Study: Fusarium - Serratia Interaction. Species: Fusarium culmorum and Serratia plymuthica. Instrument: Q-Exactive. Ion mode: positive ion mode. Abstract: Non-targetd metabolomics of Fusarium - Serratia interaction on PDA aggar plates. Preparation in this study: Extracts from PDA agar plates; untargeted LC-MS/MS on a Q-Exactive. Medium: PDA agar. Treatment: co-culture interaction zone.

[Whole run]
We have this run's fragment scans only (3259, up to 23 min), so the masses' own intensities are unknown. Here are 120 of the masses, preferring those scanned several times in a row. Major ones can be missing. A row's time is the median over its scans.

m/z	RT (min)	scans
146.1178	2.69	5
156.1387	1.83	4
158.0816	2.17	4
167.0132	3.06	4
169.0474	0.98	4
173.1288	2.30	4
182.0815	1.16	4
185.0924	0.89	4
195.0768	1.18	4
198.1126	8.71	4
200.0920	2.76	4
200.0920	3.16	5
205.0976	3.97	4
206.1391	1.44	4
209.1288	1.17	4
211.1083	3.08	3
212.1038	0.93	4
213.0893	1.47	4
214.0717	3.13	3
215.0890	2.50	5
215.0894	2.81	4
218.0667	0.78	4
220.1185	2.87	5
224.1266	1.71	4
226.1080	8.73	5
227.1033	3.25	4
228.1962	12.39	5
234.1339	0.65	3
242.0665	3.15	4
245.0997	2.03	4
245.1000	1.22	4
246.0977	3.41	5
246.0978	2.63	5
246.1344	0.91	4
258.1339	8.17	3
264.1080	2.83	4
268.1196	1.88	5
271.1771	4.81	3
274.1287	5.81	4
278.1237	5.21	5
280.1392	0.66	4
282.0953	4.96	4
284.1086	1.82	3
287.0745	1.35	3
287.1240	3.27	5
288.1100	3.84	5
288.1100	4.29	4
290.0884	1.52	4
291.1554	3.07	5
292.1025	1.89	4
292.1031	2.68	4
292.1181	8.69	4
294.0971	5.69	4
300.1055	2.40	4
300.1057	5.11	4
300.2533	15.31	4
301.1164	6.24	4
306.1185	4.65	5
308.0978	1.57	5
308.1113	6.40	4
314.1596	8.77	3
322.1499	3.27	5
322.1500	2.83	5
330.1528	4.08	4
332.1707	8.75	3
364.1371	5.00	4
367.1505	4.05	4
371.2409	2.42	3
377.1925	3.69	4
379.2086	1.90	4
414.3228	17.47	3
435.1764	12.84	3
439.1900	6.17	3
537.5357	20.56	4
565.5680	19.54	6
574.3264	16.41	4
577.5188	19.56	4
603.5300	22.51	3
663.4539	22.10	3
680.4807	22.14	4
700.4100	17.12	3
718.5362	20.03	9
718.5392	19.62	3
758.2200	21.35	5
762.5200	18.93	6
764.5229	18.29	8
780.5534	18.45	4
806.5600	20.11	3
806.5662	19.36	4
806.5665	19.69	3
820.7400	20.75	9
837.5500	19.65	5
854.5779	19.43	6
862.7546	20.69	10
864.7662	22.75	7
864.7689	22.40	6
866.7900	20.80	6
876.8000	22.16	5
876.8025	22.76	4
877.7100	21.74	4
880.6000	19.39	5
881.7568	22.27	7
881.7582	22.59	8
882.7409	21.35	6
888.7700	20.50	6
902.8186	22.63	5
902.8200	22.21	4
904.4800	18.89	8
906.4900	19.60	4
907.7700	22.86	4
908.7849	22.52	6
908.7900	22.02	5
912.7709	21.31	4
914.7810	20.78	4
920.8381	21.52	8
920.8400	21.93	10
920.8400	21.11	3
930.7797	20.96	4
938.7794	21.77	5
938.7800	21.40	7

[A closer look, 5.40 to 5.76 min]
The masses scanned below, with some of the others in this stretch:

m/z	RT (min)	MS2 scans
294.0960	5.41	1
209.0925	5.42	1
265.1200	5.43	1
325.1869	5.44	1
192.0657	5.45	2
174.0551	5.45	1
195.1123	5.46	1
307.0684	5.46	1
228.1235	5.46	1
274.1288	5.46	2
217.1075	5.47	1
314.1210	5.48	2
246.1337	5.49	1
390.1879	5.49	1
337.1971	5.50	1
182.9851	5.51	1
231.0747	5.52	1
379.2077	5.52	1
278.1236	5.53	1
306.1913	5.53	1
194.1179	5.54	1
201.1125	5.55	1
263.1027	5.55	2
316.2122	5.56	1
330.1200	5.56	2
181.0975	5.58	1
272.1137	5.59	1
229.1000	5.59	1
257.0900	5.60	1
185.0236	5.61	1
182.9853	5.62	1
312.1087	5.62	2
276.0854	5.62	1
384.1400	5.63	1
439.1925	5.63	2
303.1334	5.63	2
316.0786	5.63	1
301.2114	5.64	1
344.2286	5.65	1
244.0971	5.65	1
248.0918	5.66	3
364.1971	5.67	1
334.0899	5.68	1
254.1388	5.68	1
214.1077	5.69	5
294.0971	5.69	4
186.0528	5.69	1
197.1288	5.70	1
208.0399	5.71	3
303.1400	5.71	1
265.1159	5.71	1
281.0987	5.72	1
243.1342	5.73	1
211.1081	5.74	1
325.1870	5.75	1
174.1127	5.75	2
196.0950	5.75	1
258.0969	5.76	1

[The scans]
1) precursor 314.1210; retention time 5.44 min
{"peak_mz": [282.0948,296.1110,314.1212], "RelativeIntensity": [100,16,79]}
Best ion formula, uncertain: C12H21NNaO7+. Another ion of the same compound would help confirm this. (p = 0.90).
Assigned peaks:
- 282.0948: C11H17NNaO6+
- 296.1110: C12H19NNaO6+
- 314.1212: precursor

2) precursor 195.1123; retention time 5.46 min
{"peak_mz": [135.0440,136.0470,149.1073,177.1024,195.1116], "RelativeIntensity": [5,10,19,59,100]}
Likely formula C10H14N2O2 ([M+H]+, ion C10H15N2O2+). (p = 0.92).
Ranked candidates for C10H14N2O2 [M+H]+:
- 14% Cc1nc(C)c(CCC(=O)O)nc1C (in silico)
- 86% something else
Assigned peaks:
- 135.0440: C8H7O2+
- 149.1073: C9H13N2+
- 177.1024: C10H13N2O+
- 195.1116: precursor

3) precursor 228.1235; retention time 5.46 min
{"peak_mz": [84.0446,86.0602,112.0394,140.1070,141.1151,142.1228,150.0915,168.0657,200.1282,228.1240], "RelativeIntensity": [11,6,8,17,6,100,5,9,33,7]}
Ion formula C11H18NO4+; adduct and structure open. (p = 1.00).
Assigned peaks:
- 84.0446: C4H6NO+
- 86.0602: C4H8NO+
- 112.0394: C5H6NO2+
- 140.1070: C8H14NO+
- 142.1228: C8H16NO+
- 150.0915: C9H12NO+
- 168.0657: C8H10NO3+
- 200.1282: C10H18NO3+
- 228.1240: precursor

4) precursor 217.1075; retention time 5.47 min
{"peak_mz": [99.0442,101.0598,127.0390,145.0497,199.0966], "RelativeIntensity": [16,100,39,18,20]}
Best ion formula, uncertain: C10H17O5+. (p = 0.51).
Assigned peaks:
- 99.0442: C5H7O2+
- 101.0598: C5H9O2+
- 127.0390: C6H7O3+
- 145.0497: C6H9O4+
- 199.0966: C10H15O4+

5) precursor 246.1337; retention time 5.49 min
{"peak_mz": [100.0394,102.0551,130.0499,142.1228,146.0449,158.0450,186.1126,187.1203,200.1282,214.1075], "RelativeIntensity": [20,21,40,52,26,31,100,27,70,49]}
Ion formula C11H20NO5+; adduct and structure open. (p = 1.00).
Assigned peaks:
- 100.0394: C4H6NO2+
- 102.0551: C4H8NO2+
- 130.0499: C5H8NO3+
- 142.1228: C8H16NO+
- 146.0449: C5H8NO4+
- 158.0450: C6H8NO4+
- 186.1126: C9H16NO3+
- 200.1282: C10H18NO3+
- 214.1075: C10H16NO4+

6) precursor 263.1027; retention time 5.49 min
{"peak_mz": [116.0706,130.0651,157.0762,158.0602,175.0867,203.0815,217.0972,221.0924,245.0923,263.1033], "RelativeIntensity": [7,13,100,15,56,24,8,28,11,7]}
Likely formula C13H14N2O4 ([M+H]+, ion C13H15N2O4+). (p = 0.99). Class: Indoles and derivatives.
Ranked candidates for C13H14N2O4 [M+H]+:
- 40% CC(=O)N1C(C(=O)O)CC2(O)c3ccccc3NC12
- 16% 2-acetamido-3-(2-oxo-1,3-dihydroindol-3-yl)propanoic acid, CC(=O)NC(CC1C(=O)Nc2ccccc21)C(=O)O
- 44% something else
Assigned peaks:
- 116.0706: C5H10NO2+
- 130.0651: C9H8N+
- 157.0762: C10H9N2+
- 158.0602: C10H8NO+
- 175.0867: C10H11N2O+
- 203.0815: C11H11N2O2+
- 217.0972: C12H13N2O2+
- 221.0924: C11H13N2O3+
- 245.0923: C13H13N2O3+
- 263.1033: precursor

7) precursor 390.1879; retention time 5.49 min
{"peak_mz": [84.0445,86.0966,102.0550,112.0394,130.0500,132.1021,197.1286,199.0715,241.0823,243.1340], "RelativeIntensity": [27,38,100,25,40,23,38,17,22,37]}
Likely formula C16H27N3O8 ([M+H]+, ion C16H28N3O8+). (p = 0.99).
Assigned peaks:
- 84.0445: C4H6NO+
- 86.0966: C5H12N+
- 102.0550: C4H8NO2+
- 112.0394: C5H6NO2+
- 130.0500: C5H8NO3+
- 132.1021: C6H14NO2+
- 197.1286: C10H17N2O2+
- 199.0715: C8H11N2O4+
- 241.0823: C10H13N2O5+
- 243.1340: C11H19N2O4+

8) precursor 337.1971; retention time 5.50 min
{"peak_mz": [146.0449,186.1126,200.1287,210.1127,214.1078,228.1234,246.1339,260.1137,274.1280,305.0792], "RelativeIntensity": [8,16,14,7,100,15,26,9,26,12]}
Best ion formula, uncertain: C14H29N2O7+. Much of the strong signal is not assigned to this ion.

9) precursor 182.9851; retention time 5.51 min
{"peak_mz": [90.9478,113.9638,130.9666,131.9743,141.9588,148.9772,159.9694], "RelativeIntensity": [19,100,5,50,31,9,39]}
Reads as inorganic or metal-containing ion. (p = 0.80)

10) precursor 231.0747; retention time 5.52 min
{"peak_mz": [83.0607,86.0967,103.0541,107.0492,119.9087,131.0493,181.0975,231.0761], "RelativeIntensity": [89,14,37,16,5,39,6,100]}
Ion formula C10H12N2NaO3+; adduct and structure open. Another ion of the same compound would help confirm this. (p = 0.90).
Assigned peaks:
- 83.0607: C4H7N2+
- 103.0541: C8H7+
- 107.0492: C7H7O+
- 131.0493: C9H7O+
- 231.0761: precursor

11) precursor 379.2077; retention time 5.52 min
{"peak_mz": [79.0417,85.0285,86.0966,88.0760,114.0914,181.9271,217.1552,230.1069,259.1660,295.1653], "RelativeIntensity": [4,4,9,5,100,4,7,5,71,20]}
Likely formula C16H30N2O8 ([M+H]+, ion C16H31N2O8+). (p = 0.93). Class: Carboxylic acids and derivatives.
Assigned peaks:
- 85.0285: C4H5O2+
- 86.0966: C5H12N+
- 88.0760: C4H10NO+
- 114.0914: C6H12NO+
- 217.1552: C10H21N2O3+
- 259.1660: C12H23N2O4+
- 295.1653: C15H23N2O4+

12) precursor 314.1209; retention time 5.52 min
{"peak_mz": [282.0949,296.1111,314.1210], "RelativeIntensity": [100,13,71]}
Best ion formula, uncertain: C12H21NNaO7+. Another ion of the same compound would help confirm this. (p = 0.88).
Assigned peaks:
- 282.0949: C11H17NNaO6+
- 296.1111: C12H19NNaO6+
- 314.1210: precursor

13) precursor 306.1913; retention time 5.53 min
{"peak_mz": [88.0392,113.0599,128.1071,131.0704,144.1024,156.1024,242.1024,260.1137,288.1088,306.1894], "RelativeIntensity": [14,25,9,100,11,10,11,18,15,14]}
Likely formula C14H27NO6 ([M+H]+, ion C14H28NO6+). (p = 0.78).
Assigned peaks:
- 88.0392: C3H6NO2+
- 113.0599: C6H9O2+
- 128.1071: C7H14NO+
- 131.0704: C6H11O3+
- 144.1024: C7H14NO2+
- 156.1024: C8H14NO2+
- 306.1894: precursor

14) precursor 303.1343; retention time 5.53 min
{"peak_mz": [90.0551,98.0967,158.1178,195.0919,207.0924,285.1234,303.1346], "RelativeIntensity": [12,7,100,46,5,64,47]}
Best ion formula, uncertain: C16H19N2O4+. (p = 0.78).
Assigned peaks:
- 90.0551: C3H8NO2+
- 98.0967: C6H12N+
- 195.0919: C13H11N2+
- 207.0924: C14H11N2+
- 285.1234: C16H17N2O3+
- 303.1346: precursor

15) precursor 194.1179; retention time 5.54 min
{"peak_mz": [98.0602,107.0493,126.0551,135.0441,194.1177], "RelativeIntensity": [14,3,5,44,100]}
Likely formula C11H15NO2 ([M+H]+, ion C11H16NO2+). (p = 0.70).
Assigned peaks:
- 98.0602: C5H8NO+
- 107.0493: C7H7O+
- 126.0551: C6H8NO2+
- 135.0441: C8H7O2+
- 194.1177: precursor

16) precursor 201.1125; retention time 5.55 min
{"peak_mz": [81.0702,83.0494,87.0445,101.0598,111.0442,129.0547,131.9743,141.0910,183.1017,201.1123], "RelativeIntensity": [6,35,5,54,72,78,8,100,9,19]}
Ion formula C10H17O4+; adduct and structure open. (p = 0.99).
Assigned peaks:
- 81.0702: C6H9+
- 83.0494: C5H7O+
- 87.0445: C4H7O2+
- 101.0598: C5H9O2+
- 111.0442: C6H7O2+
- 129.0547: C6H9O3+
- 141.0910: C8H13O2+
- 183.1017: C10H15O3+
- 201.1123: precursor

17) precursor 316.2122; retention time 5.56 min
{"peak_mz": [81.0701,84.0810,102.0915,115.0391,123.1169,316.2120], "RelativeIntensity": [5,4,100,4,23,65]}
Likely formula C16H29NO5 ([M+H]+, ion C16H30NO5+). (p = 0.91). Class: Fatty Acyls.
Ranked candidates for C16H29NO5 [M+H]+:
- 11% COC(=O)CCC(=O)OCCN1C(C)(C)CC(O)CC1(C)C
- 3% CC1(C)CC(OC(=O)CCCC(=O)O)CC(C)(C)N1CCO (in silico)
- 3% COC(=O)CCC(=O)OC1CC(C)(C)N(CCO)C(C)(C)C1 (in silico)
- 83% something else
Assigned peaks:
- 81.0701: C6H9+
- 84.0810: C5H10N+
- 102.0915: C5H12NO+
- 115.0391: C5H7O3+
- 123.1169: C9H15+
- 316.2120: precursor

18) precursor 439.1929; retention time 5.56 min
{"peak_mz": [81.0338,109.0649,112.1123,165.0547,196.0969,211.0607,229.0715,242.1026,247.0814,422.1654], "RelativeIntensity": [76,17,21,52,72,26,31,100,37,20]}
Likely formula C17H27NO11 ([M+NH4]+, ion C17H31N2O11+). (p = 0.76).
Assigned peaks:
- 81.0338: C5H5O+
- 109.0649: C7H9O+
- 112.1123: C7H14N+
- 165.0547: C9H9O3+
- 196.0969: C10H14NO3+
- 211.0607: C10H11O5+
- 229.0715: C10H13O6+
- 242.1026: C11H16NO5+
- 247.0814: C10H15O7+
- 422.1654: C17H28NO11+

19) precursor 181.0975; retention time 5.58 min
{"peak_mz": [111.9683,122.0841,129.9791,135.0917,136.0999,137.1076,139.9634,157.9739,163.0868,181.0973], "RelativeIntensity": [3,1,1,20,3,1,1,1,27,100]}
Ion formula C9H13N2O2+; adduct and structure open. (p = 1.00).
Assigned peaks:
- 135.0917: C8H11N2+
- 136.0999: C8H12N2+•
- 137.1076: C8H13N2+
- 163.0868: C9H11N2O+
- 181.0973: precursor

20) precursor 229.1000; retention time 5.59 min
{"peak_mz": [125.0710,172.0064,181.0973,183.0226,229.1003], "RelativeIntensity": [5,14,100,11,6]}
Likely formula C10H16N2O2S ([M+H]+, ion C10H17N2O2S+). (p = 0.97).
Ranked candidates for C10H16N2O2S [M+H]+:
- 34% cyclo(methionylpropyl), CSCCC1NC(=O)C2CCCN2C1=O
- 66% something else
Assigned peaks:
- 125.0710: C6H9N2O+
- 181.0973: C9H13N2O2+
- 229.1003: precursor

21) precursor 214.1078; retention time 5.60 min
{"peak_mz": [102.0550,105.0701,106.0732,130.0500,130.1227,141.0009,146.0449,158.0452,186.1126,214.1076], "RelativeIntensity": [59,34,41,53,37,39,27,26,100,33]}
Likely formula C10H15NO4 ([M+H]+, ion C10H16NO4+). (p = 0.87).
Assigned peaks:
- 102.0550: C4H8NO2+
- 105.0701: C8H9+
- 130.0500: C5H8NO3+
- 130.1227: C7H16NO+
- 146.0449: C5H8NO4+
- 158.0452: C6H8NO4+
- 186.1126: C9H16NO3+
- 214.1076: precursor

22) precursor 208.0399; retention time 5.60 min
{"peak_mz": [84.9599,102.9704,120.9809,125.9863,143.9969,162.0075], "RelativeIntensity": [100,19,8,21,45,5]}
Likely calcium adduct ion: CaC7H10N3O2+. (p = 0.80)

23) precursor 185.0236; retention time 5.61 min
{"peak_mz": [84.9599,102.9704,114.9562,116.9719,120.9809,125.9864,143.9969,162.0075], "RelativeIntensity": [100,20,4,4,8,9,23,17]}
Likely calcium adduct ion: CaC5H9N2O3+. (p = 0.93)

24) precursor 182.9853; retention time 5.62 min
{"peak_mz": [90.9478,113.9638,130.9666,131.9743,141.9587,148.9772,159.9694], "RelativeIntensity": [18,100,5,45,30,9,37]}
Reads as inorganic or metal-containing ion. (p = 0.80)

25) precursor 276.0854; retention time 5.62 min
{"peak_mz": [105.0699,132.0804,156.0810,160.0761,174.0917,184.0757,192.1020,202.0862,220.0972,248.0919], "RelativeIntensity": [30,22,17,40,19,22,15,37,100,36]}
Likely formula C14H13NO5 ([M+H]+, ion C14H14NO5+). (p = 0.70).
Assigned peaks:
- 105.0699: C8H9+
- 132.0804: C9H10N+
- 156.0810: C11H10N+
- 160.0761: C10H10NO+
- 174.0917: C11H12NO+
- 184.0757: C12H10NO+
- 192.1020: C11H14NO2+
- 202.0862: C12H12NO2+
- 220.0972: C12H14NO3+
- 248.0919: C13H14NO4+

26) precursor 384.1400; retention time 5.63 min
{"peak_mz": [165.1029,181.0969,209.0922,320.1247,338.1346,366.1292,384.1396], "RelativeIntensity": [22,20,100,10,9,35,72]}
Formula only (level 4): C16H21N3O8, [M+H]+.
Assigned peaks:
- 165.1029: C9H13N2O+
- 181.0969: C9H13N2O2+
- 209.0922: C10H13N2O3+
- 320.1247: C15H18N3O5+
- 338.1346: C15H20N3O6+
- 366.1292: C16H20N3O7+
- 384.1396: precursor

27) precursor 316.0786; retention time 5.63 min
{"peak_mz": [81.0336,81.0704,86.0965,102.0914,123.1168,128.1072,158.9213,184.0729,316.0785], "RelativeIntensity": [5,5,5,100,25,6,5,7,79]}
Ion formula C14H15NNaO6+; adduct and structure open. Another ion of the same compound would help confirm this.

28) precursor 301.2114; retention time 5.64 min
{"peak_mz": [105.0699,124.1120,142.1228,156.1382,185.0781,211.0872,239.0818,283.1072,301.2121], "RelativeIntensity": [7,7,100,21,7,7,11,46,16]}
Likely formula C15H28N2O4 ([M+H]+, ion C15H29N2O4+). (p = 0.78). Class: Carboxylic acids and derivatives.
Assigned peaks:
- 105.0699: C8H9+
- 124.1120: C8H14N+
- 142.1228: C8H16NO+
- 156.1382: C9H18NO+
- 301.2121: precursor

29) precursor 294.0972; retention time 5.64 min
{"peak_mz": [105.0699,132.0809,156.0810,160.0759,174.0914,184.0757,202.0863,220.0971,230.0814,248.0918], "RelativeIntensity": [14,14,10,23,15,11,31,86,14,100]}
Ion formula C14H16NO6+; adduct and structure open. (p = 1.00). Class: Carboxylic acids and derivatives.
Assigned peaks:
- 105.0699: C8H9+
- 132.0809: C9H10N+
- 156.0810: C11H10N+
- 160.0759: C10H10NO+
- 174.0914: C11H12NO+
- 184.0757: C12H10NO+
- 202.0863: C12H12NO2+
- 220.0971: C12H14NO3+
- 230.0814: C13H12NO3+
- 248.0918: C13H14NO4+

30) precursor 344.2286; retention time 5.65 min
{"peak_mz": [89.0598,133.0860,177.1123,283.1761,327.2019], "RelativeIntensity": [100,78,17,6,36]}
[M+NH4]+ of C14H30O8: heptaethylene glycol, OCCOCCOCCOCCOCCOCCOCCO. (p = 0.96). Class: Organooxygen compounds.
Ranked candidates for C14H30O8 [M+NH4]+:
- 96% heptaethylene glycol, OCCOCCOCCOCCOCCOCCOCCO
- 4% something else
Assigned peaks:
- 89.0598: C4H9O2+ (*CCOCCO)
- 133.0860: C6H13O3+ (*CCOCCOCCO)
- 177.1123: C8H17O4+ (*CCOCCOCCOCCO)
- 283.1761: C12H27O7+ (*OCCOCCOCCOCCOCCOCCO)
- 327.2019: C14H31O8+

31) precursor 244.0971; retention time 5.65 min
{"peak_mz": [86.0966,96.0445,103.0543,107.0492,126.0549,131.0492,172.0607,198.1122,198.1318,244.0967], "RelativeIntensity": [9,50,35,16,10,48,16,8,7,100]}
Best ion formula, uncertain: C14H14NO3+. (p = 0.77).
Assigned peaks:
- 96.0445: C5H6NO+
- 103.0543: C8H7+
- 107.0492: C7H7O+
- 126.0549: C6H8NO2+
- 131.0492: C9H7O+
- 244.0967: precursor

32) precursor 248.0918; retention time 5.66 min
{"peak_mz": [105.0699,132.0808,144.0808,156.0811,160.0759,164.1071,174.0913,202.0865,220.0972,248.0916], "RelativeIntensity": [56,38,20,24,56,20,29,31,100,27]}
Ion formula C13H14NO4+; adduct and structure open. (p = 0.99).
Assigned peaks:
- 105.0699: C8H9+
- 132.0808: C9H10N+
- 144.0808: C10H10N+
- 156.0811: C11H10N+
- 160.0759: C10H10NO+
- 164.1071: C10H14NO+
- 174.0913: C11H12NO+
- 202.0865: C12H12NO2+
- 220.0972: C12H14NO3+
- 248.0916: precursor

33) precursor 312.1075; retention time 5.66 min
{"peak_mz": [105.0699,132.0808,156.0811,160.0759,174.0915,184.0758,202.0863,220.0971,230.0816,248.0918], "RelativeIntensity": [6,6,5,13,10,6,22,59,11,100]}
Ion formula C14H18NO7+; adduct and structure open. (p = 1.00). Class: Carboxylic acids and derivatives.
Assigned peaks:
- 105.0699: C8H9+
- 132.0808: C9H10N+
- 156.0811: C11H10N+
- 160.0759: C10H10NO+
- 174.0915: C11H12NO+
- 184.0758: C12H10NO+
- 202.0863: C12H12NO2+
- 220.0971: C12H14NO3+
- 230.0816: C13H12NO3+
- 248.0918: C13H14NO4+

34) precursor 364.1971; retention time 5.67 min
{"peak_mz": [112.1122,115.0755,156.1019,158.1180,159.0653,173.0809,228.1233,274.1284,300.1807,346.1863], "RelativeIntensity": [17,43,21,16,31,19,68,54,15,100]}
Likely formula C16H29NO8 ([M+H]+, ion C16H30NO8+). (p = 0.90).
Assigned peaks:
- 112.1122: C7H14N+
- 115.0755: C6H11O2+
- 156.1019: C8H14NO2+
- 158.1180: C8H16NO2+
- 159.0653: C7H11O4+
- 173.0809: C8H13O4+
- 228.1233: C11H18NO4+
- 274.1284: C12H20NO6+
- 300.1807: C15H26NO5+
- 346.1863: C16H28NO7+

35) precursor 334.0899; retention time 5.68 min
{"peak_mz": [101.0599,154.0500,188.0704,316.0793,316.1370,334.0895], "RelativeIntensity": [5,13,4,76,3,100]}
Likely formula C14H17NO7 ([M+Na]+, ion C14H17NNaO7+). (p = 0.93). Class: Carboxylic acids and derivatives. Another ion of the same compound would help confirm this.
Assigned peaks:
- 101.0599: C5H9O2+
- 154.0500: C7H8NO3+
- 188.0704: C11H10NO2+
- 316.0793: C14H15NNaO6+
- 334.0895: precursor

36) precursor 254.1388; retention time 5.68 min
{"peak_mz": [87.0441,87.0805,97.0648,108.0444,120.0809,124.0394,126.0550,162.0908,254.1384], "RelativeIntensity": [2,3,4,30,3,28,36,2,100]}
Ion formula C13H20NO4+; adduct and structure open. (p = 0.99).
Assigned peaks:
- 87.0441: C4H7O2+
- 87.0805: C5H11O+
- 97.0648: C6H9O+
- 108.0444: C6H6NO+
- 120.0809: C8H10N+
- 124.0394: C6H6NO2+
- 126.0550: C6H8NO2+
- 162.0908: C10H12NO+
- 254.1384: precursor

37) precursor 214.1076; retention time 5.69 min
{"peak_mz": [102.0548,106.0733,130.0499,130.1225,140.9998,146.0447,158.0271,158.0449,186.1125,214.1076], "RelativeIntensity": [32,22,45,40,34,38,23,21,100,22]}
Likely formula C10H15NO4 ([M+H]+, ion C10H16NO4+). (p = 0.87).
Assigned peaks:
- 102.0548: C4H8NO2+
- 130.0499: C5H8NO3+
- 130.1225: C7H16NO+
- 146.0447: C5H8NO4+
- 158.0449: C6H8NO4+
- 186.1125: C9H16NO3+
- 214.1076: precursor

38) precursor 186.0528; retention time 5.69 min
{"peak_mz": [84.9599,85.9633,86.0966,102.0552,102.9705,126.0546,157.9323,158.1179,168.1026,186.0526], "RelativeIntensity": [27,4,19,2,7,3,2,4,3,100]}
Best ion formula, uncertain: C9H9NNaO2+. Another ion of the same compound would help confirm this.

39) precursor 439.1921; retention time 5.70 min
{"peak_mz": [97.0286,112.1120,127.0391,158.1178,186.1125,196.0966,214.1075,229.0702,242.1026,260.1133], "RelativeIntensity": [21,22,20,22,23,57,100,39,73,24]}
Likely formula C17H27NO11 ([M+NH4]+, ion C17H31N2O11+). This scan alone may not settle the call. (p = 0.70).
Assigned peaks:
- 97.0286: C5H5O2+
- 112.1120: C7H14N+
- 127.0391: C6H7O3+
- 158.1178: C8H16NO2+
- 186.1125: C9H16NO3+
- 196.0966: C10H14NO3+
- 214.1075: C10H16NO4+
- 229.0702: C10H13O6+
- 242.1026: C11H16NO5+
- 260.1133: C11H18NO6+

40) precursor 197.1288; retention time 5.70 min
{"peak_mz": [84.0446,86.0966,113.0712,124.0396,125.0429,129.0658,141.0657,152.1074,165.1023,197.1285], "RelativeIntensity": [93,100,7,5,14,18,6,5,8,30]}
Ion formula C10H17N2O2+; adduct and structure open. (p = 0.93). Class: Carboxylic acids and derivatives.
Ranked candidates:
- 6% N-(2-hydroxy-3-methylbutyl)-5-oxopyrrolidine-2-carboxamide, CC(C)C(O)CNC(=O)C1CCC(=O)N1 as [M+H-H2O]+
- 6% Fasoracetam, O=C1CCC(C(=O)N2CCCCC2)N1 as [M+H]+
- 3% N-(3-hydroxypentyl)-5-oxopyrrolidine-2-carboxamide, CCC(O)CCNC(=O)C1CCC(=O)N1 as [M+H-H2O]+
- 85% something else
Assigned peaks:
- 84.0446: C4H6NO+
- 86.0966: C5H12N+
- 113.0712: C5H9N2O+
- 124.0396: C6H6NO2+
- 129.0658: C5H9N2O2+
- 141.0657: C6H9N2O2+
- 152.1074: C9H14NO+
- 165.1023: C9H13N2O+
- 197.1285: precursor

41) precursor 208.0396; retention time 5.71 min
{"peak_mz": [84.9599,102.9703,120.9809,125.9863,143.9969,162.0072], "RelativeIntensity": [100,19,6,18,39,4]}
Likely calcium adduct ion: CaC7H10N3O2+. (p = 0.80)

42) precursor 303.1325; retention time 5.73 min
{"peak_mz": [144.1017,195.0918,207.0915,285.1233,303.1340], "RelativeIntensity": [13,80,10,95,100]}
[M+H]+ of C16H18N2O4; best candidate, uncertain: Aspergillspin B, OCC(O)C(O)CC(O)c1nccc2c1[nH]c1ccccc12. (p = 0.53).
Ranked candidates for C16H18N2O4 [M+H]+:
- 53% Aspergillspin B, OCC(O)C(O)CC(O)c1nccc2c1[nH]c1ccccc12
- 47% something else
Assigned peaks:
- 144.1017: C7H14NO2+
- 195.0918: C13H11N2+
- 207.0915: C14H11N2+
- 285.1233: C16H17N2O3+
- 303.1340: precursor

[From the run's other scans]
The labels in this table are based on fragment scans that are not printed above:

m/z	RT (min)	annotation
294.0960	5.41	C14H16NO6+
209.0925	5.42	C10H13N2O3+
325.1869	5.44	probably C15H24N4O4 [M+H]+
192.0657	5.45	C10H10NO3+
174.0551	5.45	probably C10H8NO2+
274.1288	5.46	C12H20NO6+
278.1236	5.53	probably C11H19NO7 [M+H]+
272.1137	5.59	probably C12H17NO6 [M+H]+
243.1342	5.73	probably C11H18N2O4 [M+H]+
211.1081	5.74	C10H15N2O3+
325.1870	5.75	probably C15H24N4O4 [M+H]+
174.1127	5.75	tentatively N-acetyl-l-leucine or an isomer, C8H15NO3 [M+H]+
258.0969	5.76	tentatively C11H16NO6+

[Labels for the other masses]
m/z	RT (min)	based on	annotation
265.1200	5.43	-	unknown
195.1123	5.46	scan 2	probably C10H14N2O2 [M+H]+
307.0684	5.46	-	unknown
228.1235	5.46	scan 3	C11H18NO4+
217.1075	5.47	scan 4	tentatively C10H17O5+
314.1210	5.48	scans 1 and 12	tentatively C12H21NNaO7+
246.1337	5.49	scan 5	C11H20NO5+
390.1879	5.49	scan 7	probably C16H27N3O8 [M+H]+
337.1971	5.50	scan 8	tentatively C14H29N2O7+ (the spectrum may be mixed)
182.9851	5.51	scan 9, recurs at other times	probably an inorganic or metal-containing ion (perhaps background, or a peak's tail)
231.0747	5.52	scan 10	probably C10H12N2NaO3+
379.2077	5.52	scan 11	probably C16H30N2O8 [M+H]+
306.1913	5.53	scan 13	probably C14H27NO6 [M+H]+
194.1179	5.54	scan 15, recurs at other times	probably C11H15NO2 [M+H]+ (perhaps background, or a peak's tail)
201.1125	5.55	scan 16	C10H17O4+
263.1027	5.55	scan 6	probably C13H14N2O4 [M+H]+
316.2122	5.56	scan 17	probably C16H29NO5 [M+H]+
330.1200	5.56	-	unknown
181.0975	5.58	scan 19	C9H13N2O2+
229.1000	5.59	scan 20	probably C10H16N2O2S [M+H]+
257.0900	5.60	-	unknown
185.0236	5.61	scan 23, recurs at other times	probably a calcium adduct ion (perhaps background, or a peak's tail)
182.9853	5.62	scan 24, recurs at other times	probably an inorganic or metal-containing ion (perhaps background, or a peak's tail)
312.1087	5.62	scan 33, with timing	probably [M+H]+ of the molecule that gives 334.0899 (C14H17NO7)
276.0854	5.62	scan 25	probably C14H13NO5 [M+H]+
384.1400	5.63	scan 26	probably C16H21N3O8 [M+H]+
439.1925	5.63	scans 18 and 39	probably C17H27NO11 [M+NH4]+
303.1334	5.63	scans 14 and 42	tentatively Aspergillspin B, C16H18N2O4 [M+H]+
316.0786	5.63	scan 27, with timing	probably C14H15NNaO6+, though it may just be [M+2Na-H]+ of the molecule that gives 272.1137 (C12H17NO6)
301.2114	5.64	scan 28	probably C15H28N2O4 [M+H]+
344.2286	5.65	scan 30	heptaethylene glycol, C14H30O8 [M+NH4]+, usually a lab contaminant
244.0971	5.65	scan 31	tentatively C14H14NO3+
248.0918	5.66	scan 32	C13H14NO4+
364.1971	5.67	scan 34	probably C16H29NO8 [M+H]+
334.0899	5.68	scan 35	probably C14H17NO7 [M+Na]+
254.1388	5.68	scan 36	C13H20NO4+
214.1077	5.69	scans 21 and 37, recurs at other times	probably C10H15NO4 [M+H]+ (perhaps background, or a peak's tail)
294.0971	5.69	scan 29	C14H16NO6+
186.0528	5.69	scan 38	tentatively C9H9NNaO2+
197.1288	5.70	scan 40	C10H17N2O2+
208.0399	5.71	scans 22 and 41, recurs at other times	probably a calcium adduct ion (perhaps background, or a peak's tail)
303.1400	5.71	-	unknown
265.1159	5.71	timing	probably [M+Na]+ of the molecule that gives 243.1342 (C11H18N2O4)
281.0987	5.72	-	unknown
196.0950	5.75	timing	probably [M+Na]+ of the molecule that gives 174.1127 (tentatively N-acetyl-l-leucine or an isomer)

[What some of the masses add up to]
- At 5.68 min, 2 masses probably come from one molecule, C14H17NO7: 334.0899 [M+Na]+ and 312.1087 [M+H]+.
- At 5.73 min, 2 masses probably come from one molecule, C11H18N2O4: 243.1342 [M+H]+ and 265.1159 [M+Na]+.
- At 5.75 min, 2 masses probably come from one molecule, tentatively N-acetyl-l-leucine or an isomer (C8H15NO3): 174.1127 [M+H]+ and 196.0950 [M+Na]+.